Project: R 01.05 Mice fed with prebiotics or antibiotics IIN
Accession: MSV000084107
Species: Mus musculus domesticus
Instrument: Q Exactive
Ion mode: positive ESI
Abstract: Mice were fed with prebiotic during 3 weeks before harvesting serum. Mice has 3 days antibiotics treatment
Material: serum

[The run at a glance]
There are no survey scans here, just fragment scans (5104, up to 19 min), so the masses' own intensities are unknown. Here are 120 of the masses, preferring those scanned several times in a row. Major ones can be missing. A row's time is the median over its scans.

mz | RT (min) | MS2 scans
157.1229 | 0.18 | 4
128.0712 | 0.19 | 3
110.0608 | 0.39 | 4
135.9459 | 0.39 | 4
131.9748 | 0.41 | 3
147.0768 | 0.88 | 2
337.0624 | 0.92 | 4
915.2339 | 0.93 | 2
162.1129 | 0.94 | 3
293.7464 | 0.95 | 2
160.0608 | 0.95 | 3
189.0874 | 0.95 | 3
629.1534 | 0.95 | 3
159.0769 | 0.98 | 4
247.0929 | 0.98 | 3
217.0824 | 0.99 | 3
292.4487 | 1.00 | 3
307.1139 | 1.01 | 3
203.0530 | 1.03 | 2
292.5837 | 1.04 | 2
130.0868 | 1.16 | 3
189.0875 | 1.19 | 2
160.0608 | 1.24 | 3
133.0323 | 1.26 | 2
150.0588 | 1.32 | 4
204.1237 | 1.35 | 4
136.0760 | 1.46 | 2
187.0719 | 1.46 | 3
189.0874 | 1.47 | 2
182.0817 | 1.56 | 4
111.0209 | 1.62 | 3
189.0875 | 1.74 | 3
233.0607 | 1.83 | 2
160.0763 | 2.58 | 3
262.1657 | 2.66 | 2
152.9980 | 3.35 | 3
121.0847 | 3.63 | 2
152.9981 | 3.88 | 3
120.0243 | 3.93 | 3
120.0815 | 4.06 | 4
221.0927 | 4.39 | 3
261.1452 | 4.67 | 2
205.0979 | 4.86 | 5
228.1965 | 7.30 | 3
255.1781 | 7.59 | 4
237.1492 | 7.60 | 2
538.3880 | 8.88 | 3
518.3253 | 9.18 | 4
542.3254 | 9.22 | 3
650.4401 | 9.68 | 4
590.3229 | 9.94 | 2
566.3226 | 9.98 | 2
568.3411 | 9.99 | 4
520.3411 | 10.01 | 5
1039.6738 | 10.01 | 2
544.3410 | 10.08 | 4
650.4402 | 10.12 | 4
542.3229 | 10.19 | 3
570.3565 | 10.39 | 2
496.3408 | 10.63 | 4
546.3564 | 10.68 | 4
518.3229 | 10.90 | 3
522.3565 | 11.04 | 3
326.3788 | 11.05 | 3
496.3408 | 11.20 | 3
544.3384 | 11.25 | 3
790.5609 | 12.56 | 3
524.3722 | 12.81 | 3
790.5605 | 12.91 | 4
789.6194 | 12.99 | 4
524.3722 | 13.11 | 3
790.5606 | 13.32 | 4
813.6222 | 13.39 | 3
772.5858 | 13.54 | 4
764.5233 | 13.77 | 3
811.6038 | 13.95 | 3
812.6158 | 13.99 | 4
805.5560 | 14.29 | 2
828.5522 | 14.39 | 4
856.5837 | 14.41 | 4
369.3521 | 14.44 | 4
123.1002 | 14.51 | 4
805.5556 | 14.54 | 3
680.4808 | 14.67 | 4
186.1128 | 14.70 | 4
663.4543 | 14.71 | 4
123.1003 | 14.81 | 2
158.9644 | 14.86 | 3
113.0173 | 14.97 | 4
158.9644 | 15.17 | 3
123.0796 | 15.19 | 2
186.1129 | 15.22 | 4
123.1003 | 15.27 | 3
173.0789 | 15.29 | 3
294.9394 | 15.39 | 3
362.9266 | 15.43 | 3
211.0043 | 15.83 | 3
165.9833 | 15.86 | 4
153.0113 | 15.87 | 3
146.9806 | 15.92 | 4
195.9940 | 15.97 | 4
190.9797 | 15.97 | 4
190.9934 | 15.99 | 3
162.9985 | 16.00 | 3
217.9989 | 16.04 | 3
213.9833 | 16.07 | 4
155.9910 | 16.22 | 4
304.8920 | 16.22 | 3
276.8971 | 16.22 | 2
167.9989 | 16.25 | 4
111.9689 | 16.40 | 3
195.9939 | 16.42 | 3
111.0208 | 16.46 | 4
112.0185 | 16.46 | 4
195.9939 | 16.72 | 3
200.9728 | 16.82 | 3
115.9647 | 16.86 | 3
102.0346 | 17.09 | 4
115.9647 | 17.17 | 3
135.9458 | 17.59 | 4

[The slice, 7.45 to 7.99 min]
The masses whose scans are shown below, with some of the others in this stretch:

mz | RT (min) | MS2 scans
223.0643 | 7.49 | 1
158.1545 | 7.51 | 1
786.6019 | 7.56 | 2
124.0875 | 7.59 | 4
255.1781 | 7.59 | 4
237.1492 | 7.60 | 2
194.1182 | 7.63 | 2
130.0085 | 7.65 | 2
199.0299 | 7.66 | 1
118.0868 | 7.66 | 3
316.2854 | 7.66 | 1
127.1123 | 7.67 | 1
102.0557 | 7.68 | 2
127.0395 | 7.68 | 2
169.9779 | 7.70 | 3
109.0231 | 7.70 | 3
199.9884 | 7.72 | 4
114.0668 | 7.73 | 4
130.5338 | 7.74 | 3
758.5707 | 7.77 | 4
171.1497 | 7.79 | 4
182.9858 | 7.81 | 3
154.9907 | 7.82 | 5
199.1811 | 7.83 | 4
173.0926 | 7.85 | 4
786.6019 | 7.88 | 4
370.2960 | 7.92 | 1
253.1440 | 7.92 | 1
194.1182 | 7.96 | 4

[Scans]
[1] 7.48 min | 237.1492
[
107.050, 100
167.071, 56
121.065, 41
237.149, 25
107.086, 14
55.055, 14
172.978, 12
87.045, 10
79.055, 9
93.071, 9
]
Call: The ion is C14H21O3+.
Fragment ions:
- 237.149 C14H21O3+ (precursor)
- 167.071 C9H11O3+ (loss of C5H10)
- 121.065 C8H9O+
- 107.086 C8H11+
- 107.050 C7H7O+
- 93.071 C7H9+
- 87.045 C4H7O2+
- 79.055 C6H7+
- 55.055 C4H7+

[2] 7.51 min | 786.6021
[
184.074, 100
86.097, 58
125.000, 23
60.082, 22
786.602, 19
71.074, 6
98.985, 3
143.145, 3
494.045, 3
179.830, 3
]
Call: Fragments are those of a phosphatidylcholine. Mass fits PC 36:2, C44H84NO8P, as [M+H]+.
Fragment ions:
- 786.602 C44H85NO8P+ (precursor)
- 184.074 C5H15NO4P+
- 125.000 C2H6O4P+
- 86.097 C5H12N+
- 60.082 C3H10N+

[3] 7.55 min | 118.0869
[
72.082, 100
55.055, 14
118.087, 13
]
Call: The ion is C5H12NO2+.
Fragment ions:
- 118.087 C5H12NO2+ (precursor)
- 72.082 C4H10N+ (loss of CH2O2)
- 55.055 C4H7+ (loss of CH5NO2)

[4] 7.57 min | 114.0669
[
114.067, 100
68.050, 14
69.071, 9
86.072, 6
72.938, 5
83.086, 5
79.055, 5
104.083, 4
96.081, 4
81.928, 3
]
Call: The ion is C4H8N3O+.

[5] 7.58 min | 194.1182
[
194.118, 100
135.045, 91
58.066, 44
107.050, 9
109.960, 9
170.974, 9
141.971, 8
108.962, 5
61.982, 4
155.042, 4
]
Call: [M]+ of C11H16NO2; best candidate, uncertain: (4-carboxyphenyl)methyl-trimethylazanium, C[N+](C)(C)Cc1ccc(C(=O)O)cc1.
Chance of each structure for C11H16NO2 [M]+:
- (4-carboxyphenyl)methyl-trimethylazanium, C[N+](C)(C)Cc1ccc(C(=O)O)cc1: 0.56
- (3-carboxyphenyl)methyl-trimethylazanium, C[N+](C)(C)Cc1cccc(C(=O)O)c1: 0.06
- other: 0.38
Fragment ions:
- 194.118 C11H16NO2+ (precursor)
- 135.045 C8H7O2+ (loss of C3H9N)
- 107.050 C7H7O+ (loss of C4H9NO)
- 58.066 C3H8N+

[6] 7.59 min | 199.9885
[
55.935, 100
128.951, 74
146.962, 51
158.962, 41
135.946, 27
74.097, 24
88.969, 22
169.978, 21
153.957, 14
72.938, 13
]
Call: Likely inorganic or metal-containing ion.

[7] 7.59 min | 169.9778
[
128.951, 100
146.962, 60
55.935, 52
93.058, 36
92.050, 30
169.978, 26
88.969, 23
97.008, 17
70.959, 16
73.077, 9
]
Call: Likely inorganic or metal-containing ion.

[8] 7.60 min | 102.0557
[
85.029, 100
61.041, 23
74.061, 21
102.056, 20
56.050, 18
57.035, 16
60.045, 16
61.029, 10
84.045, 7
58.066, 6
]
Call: The ion is C4H8NO2+.
Fragment ions:
- 102.056 C4H8NO2+ (precursor)
- 85.029 C4H5O2+ (loss of NH3)
- 84.045 C4H6NO+ (loss of H2O)
- 74.061 C3H8NO+ (loss of CO)
- 61.029 C2H5O2+ (loss of C2H3N)
- 60.045 C2H6NO+ (loss of C2H2O)
- 58.066 C3H8N+ (loss of CO2)
- 57.035 C3H5O+ (loss of CH3NO)
- 56.050 C3H6N+ (loss of CH2O2)

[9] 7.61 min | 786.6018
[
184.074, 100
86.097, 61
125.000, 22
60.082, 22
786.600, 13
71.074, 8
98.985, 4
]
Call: Level 3: PC 36:2 | C44H84NO8P | [M+H]+.
Fragment ions:
- 786.600 C44H85NO8P+ (precursor)
- 184.074 C5H15NO4P+
- 125.000 C2H6O4P+
- 98.985 H4O4P+
- 86.097 C5H12N+
- 60.082 C3H10N+

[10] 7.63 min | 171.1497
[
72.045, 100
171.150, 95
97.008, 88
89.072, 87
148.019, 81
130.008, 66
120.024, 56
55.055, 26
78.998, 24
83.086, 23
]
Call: Ion C9H19N2O+, likely [M+H]+ of C9H18N2O; structure open.

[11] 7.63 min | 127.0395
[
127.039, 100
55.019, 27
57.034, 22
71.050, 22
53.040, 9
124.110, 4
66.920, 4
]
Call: The ion is C6H7O3+. Class: Pyrans.
Fragment ions:
- 127.039 C6H7O3+ (precursor)
- 71.050 C4H7O+ (loss of C2O2)
- 57.034 C3H5O+ (loss of C3H2O2)
- 55.019 C3H3O+ (loss of C3H4O2)
- 53.040 C4H5+ (loss of C2H2O3)

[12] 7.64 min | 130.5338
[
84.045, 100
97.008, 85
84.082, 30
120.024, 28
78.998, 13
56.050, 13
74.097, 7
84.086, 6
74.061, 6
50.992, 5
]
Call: No formula scored well. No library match.

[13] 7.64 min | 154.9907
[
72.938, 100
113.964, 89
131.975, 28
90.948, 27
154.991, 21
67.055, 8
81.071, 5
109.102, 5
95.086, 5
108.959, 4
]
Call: Likely inorganic or metal-containing ion.

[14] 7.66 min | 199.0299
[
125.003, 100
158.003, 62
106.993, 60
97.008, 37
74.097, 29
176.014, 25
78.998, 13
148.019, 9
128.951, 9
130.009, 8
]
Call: No formula scored well. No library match.

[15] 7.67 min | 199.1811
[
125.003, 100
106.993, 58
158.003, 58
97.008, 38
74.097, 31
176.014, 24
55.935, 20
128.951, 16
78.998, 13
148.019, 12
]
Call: Tentative composition C11H23N2O+. Some main peaks are unassigned, so the spectrum may be mixed.

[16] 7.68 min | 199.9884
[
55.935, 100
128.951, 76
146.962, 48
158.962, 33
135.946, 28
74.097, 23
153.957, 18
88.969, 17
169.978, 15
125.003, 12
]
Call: Likely inorganic or metal-containing ion.

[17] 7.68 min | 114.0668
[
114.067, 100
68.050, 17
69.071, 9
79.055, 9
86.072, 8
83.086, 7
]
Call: Tentative composition C4H8N3O+.

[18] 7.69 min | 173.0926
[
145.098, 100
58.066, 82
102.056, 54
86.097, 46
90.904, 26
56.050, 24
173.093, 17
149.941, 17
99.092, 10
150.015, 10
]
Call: The ion is C7H13N2O3+.
Fragment ions:
- 173.093 C7H13N2O3+ (precursor)
- 145.098 C6H13N2O2+ (loss of CO)
- 102.056 C4H8NO2+ (loss of C3H5NO)
- 99.092 C5H11N2+ (loss of C2H2O3)
- 86.097 C5H12N+ (loss of C2HNO3)
- 58.066 C3H8N+
- 56.050 C3H6N+

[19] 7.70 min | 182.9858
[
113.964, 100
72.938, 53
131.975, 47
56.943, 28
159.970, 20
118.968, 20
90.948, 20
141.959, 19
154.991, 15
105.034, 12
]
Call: Likely inorganic or metal-containing ion.

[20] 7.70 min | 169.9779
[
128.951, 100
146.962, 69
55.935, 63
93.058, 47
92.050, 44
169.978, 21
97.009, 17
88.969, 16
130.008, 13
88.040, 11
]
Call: Likely inorganic or metal-containing ion.

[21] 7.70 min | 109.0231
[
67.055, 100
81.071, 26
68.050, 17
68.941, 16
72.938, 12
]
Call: No formula scored well. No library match.

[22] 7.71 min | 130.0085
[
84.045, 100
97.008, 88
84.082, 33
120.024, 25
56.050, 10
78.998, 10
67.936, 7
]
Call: Reads as aluminium adduct ion (AlC3H5NO3+).

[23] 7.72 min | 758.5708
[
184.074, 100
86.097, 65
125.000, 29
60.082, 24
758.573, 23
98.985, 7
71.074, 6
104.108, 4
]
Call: PC 34:2, C42H80NO8P, [M+H]+; phosphatidylcholine by its class-specific fragments.
Fragment ions:
- 758.573 C42H81NO8P+ (precursor)
- 184.074 C5H15NO4P+
- 125.000 C2H6O4P+
- 98.985 H4O4P+
- 86.097 C5H12N+
- 60.082 C3H10N+

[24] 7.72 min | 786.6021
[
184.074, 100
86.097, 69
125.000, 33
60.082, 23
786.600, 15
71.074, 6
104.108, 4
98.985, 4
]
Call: [M+H]+ of PC 36:2, C44H84NO8P (rule-based lipid annotation).
Fragment ions:
- 786.600 C44H85NO8P+ (precursor)
- 184.074 C5H15NO4P+
- 125.000 C2H6O4P+
- 86.097 C5H12N+
- 60.082 C3H10N+

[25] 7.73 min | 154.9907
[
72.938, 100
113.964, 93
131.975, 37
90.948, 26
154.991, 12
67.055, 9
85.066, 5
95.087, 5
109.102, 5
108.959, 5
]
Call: Likely inorganic or metal-containing ion.

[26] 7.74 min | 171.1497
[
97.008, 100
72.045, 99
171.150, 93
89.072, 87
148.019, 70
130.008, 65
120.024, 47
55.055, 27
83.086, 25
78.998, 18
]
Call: Ion C9H19N2O+, likely [M+H]+ of C9H18N2O; structure open.

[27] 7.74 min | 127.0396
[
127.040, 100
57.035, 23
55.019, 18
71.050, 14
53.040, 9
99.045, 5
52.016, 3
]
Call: The ion is C6H7O3+. Class: Pyrans.
Fragment ions:
- 127.040 C6H7O3+ (precursor)
- 99.045 C5H7O2+ (loss of CO)
- 71.050 C4H7O+ (loss of C2O2)
- 57.035 C3H5O+ (loss of C3H2O2)
- 55.019 C3H3O+ (loss of C3H4O2)
- 53.040 C4H5+ (loss of C2H2O3)

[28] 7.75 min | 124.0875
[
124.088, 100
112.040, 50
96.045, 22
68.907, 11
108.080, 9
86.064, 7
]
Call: No formula scored well. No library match.

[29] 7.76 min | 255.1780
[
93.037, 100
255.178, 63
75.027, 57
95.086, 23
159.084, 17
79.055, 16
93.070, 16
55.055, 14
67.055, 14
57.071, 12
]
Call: Formula candidates: C15H27OS+ 0.44. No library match.

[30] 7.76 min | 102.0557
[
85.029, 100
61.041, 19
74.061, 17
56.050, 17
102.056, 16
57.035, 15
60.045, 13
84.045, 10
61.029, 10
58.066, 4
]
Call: The ion is C4H8NO2+.
Fragment ions:
- 102.056 C4H8NO2+ (precursor)
- 85.029 C4H5O2+ (loss of NH3)
- 84.045 C4H6NO+ (loss of H2O)
- 74.061 C3H8NO+ (loss of CO)
- 61.029 C2H5O2+ (loss of C2H3N)
- 60.045 C2H6NO+ (loss of C2H2O)
- 58.066 C3H8N+ (loss of CO2)
- 57.035 C3H5O+ (loss of CH3NO)
- 56.050 C3H6N+ (loss of CH2O2)

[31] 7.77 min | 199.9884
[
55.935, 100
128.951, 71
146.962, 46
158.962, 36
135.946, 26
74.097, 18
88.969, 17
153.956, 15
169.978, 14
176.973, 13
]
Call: Likely inorganic or metal-containing ion.

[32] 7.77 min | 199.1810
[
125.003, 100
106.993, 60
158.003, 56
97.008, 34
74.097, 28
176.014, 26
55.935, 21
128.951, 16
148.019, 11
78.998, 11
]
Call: Tentative composition C11H23N2O+. Some main peaks are unassigned, so the spectrum may be mixed.

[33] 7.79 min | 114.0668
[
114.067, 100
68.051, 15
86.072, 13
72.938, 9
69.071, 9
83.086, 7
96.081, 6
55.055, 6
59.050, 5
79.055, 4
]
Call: The ion is C4H8N3O+.

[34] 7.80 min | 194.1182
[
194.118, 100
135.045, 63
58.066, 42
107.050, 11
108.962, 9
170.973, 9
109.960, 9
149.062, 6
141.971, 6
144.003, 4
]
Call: [M]+ of C11H16NO2; best candidate, uncertain: (4-carboxyphenyl)methyl-trimethylazanium, C[N+](C)(C)Cc1ccc(C(=O)O)cc1.
Chance of each structure for C11H16NO2 [M]+:
- (4-carboxyphenyl)methyl-trimethylazanium, C[N+](C)(C)Cc1ccc(C(=O)O)cc1: 0.55
- (3-carboxyphenyl)methyl-trimethylazanium, C[N+](C)(C)Cc1cccc(C(=O)O)c1: 0.06
- other: 0.39
Fragment ions:
- 194.118 C11H16NO2+ (precursor)
- 149.062 C9H9O2+ (loss of C2H7N)
- 135.045 C8H7O2+ (loss of C3H9N)
- 107.050 C7H7O+ (loss of C4H9NO)
- 58.066 C3H8N+

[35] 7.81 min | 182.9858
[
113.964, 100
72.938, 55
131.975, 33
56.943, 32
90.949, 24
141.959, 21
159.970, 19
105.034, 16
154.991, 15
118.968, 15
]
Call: Likely inorganic or metal-containing ion.

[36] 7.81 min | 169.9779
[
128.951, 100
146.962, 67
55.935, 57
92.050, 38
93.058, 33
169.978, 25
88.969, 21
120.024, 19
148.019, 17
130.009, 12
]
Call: Likely inorganic or metal-containing ion.

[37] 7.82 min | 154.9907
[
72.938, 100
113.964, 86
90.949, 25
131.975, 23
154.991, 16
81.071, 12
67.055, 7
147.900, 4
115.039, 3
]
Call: Likely inorganic or metal-containing ion.

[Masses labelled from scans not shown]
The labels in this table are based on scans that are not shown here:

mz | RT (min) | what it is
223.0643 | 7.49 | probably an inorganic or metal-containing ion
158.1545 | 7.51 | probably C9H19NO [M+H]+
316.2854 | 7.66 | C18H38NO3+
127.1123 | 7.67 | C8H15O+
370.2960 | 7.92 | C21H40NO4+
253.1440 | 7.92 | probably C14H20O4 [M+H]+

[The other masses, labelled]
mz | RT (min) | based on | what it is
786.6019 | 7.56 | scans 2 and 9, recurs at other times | PC 36:2, C44H84NO8P [M+H]+ (perhaps background, or a peak's tail)
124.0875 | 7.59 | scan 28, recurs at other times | unassigned (perhaps background, or a peak's tail)
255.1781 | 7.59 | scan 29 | unassigned
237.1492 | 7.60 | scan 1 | C14H21O3+
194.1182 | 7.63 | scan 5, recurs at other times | tentatively (4-carboxyphenyl)methyl-trimethylazanium, C11H16NO2 [M]+, usually a lab contaminant (perhaps background, or a peak's tail)
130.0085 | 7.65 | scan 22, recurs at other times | probably an aluminium adduct ion (perhaps background, or a peak's tail)
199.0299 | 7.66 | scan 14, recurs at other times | unassigned (perhaps background, or a peak's tail)
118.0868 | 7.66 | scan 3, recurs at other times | C5H12NO2+ (perhaps background, or a peak's tail)
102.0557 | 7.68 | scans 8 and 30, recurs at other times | C4H8NO2+ (perhaps background, or a peak's tail)
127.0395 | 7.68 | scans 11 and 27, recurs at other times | C6H7O3+ (perhaps background, or a peak's tail)
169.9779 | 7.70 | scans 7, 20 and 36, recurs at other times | probably an inorganic or metal-containing ion (perhaps background, or a peak's tail)
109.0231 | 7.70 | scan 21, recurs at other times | unassigned (perhaps background, or a peak's tail)
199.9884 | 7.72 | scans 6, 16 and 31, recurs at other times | probably an inorganic or metal-containing ion (perhaps background, or a peak's tail)
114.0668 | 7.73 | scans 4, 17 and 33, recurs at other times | probably C4H8N3O+ (perhaps background, or a peak's tail)
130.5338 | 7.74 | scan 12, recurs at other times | unassigned (perhaps background, or a peak's tail)
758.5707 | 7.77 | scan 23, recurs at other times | PC 34:2, C42H80NO8P [M+H]+ (perhaps background, or a peak's tail)
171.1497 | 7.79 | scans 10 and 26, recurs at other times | probably C9H18N2O [M+H]+ (perhaps background, or a peak's tail)
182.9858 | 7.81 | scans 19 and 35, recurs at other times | probably an inorganic or metal-containing ion (perhaps background, or a peak's tail)
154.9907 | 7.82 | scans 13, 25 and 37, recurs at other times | probably an inorganic or metal-containing ion (perhaps background, or a peak's tail)
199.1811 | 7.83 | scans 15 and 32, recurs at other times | tentatively C11H23N2O+ (the spectrum may be mixed) (perhaps background, or a peak's tail)
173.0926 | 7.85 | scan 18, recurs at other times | C7H13N2O3+ (perhaps background, or a peak's tail)
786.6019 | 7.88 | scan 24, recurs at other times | PC 36:2, C44H84NO8P [M+H]+ (perhaps background, or a peak's tail)
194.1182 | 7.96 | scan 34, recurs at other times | tentatively (4-carboxyphenyl)methyl-trimethylazanium, C11H16NO2 [M]+, usually a lab contaminant (perhaps background, or a peak's tail)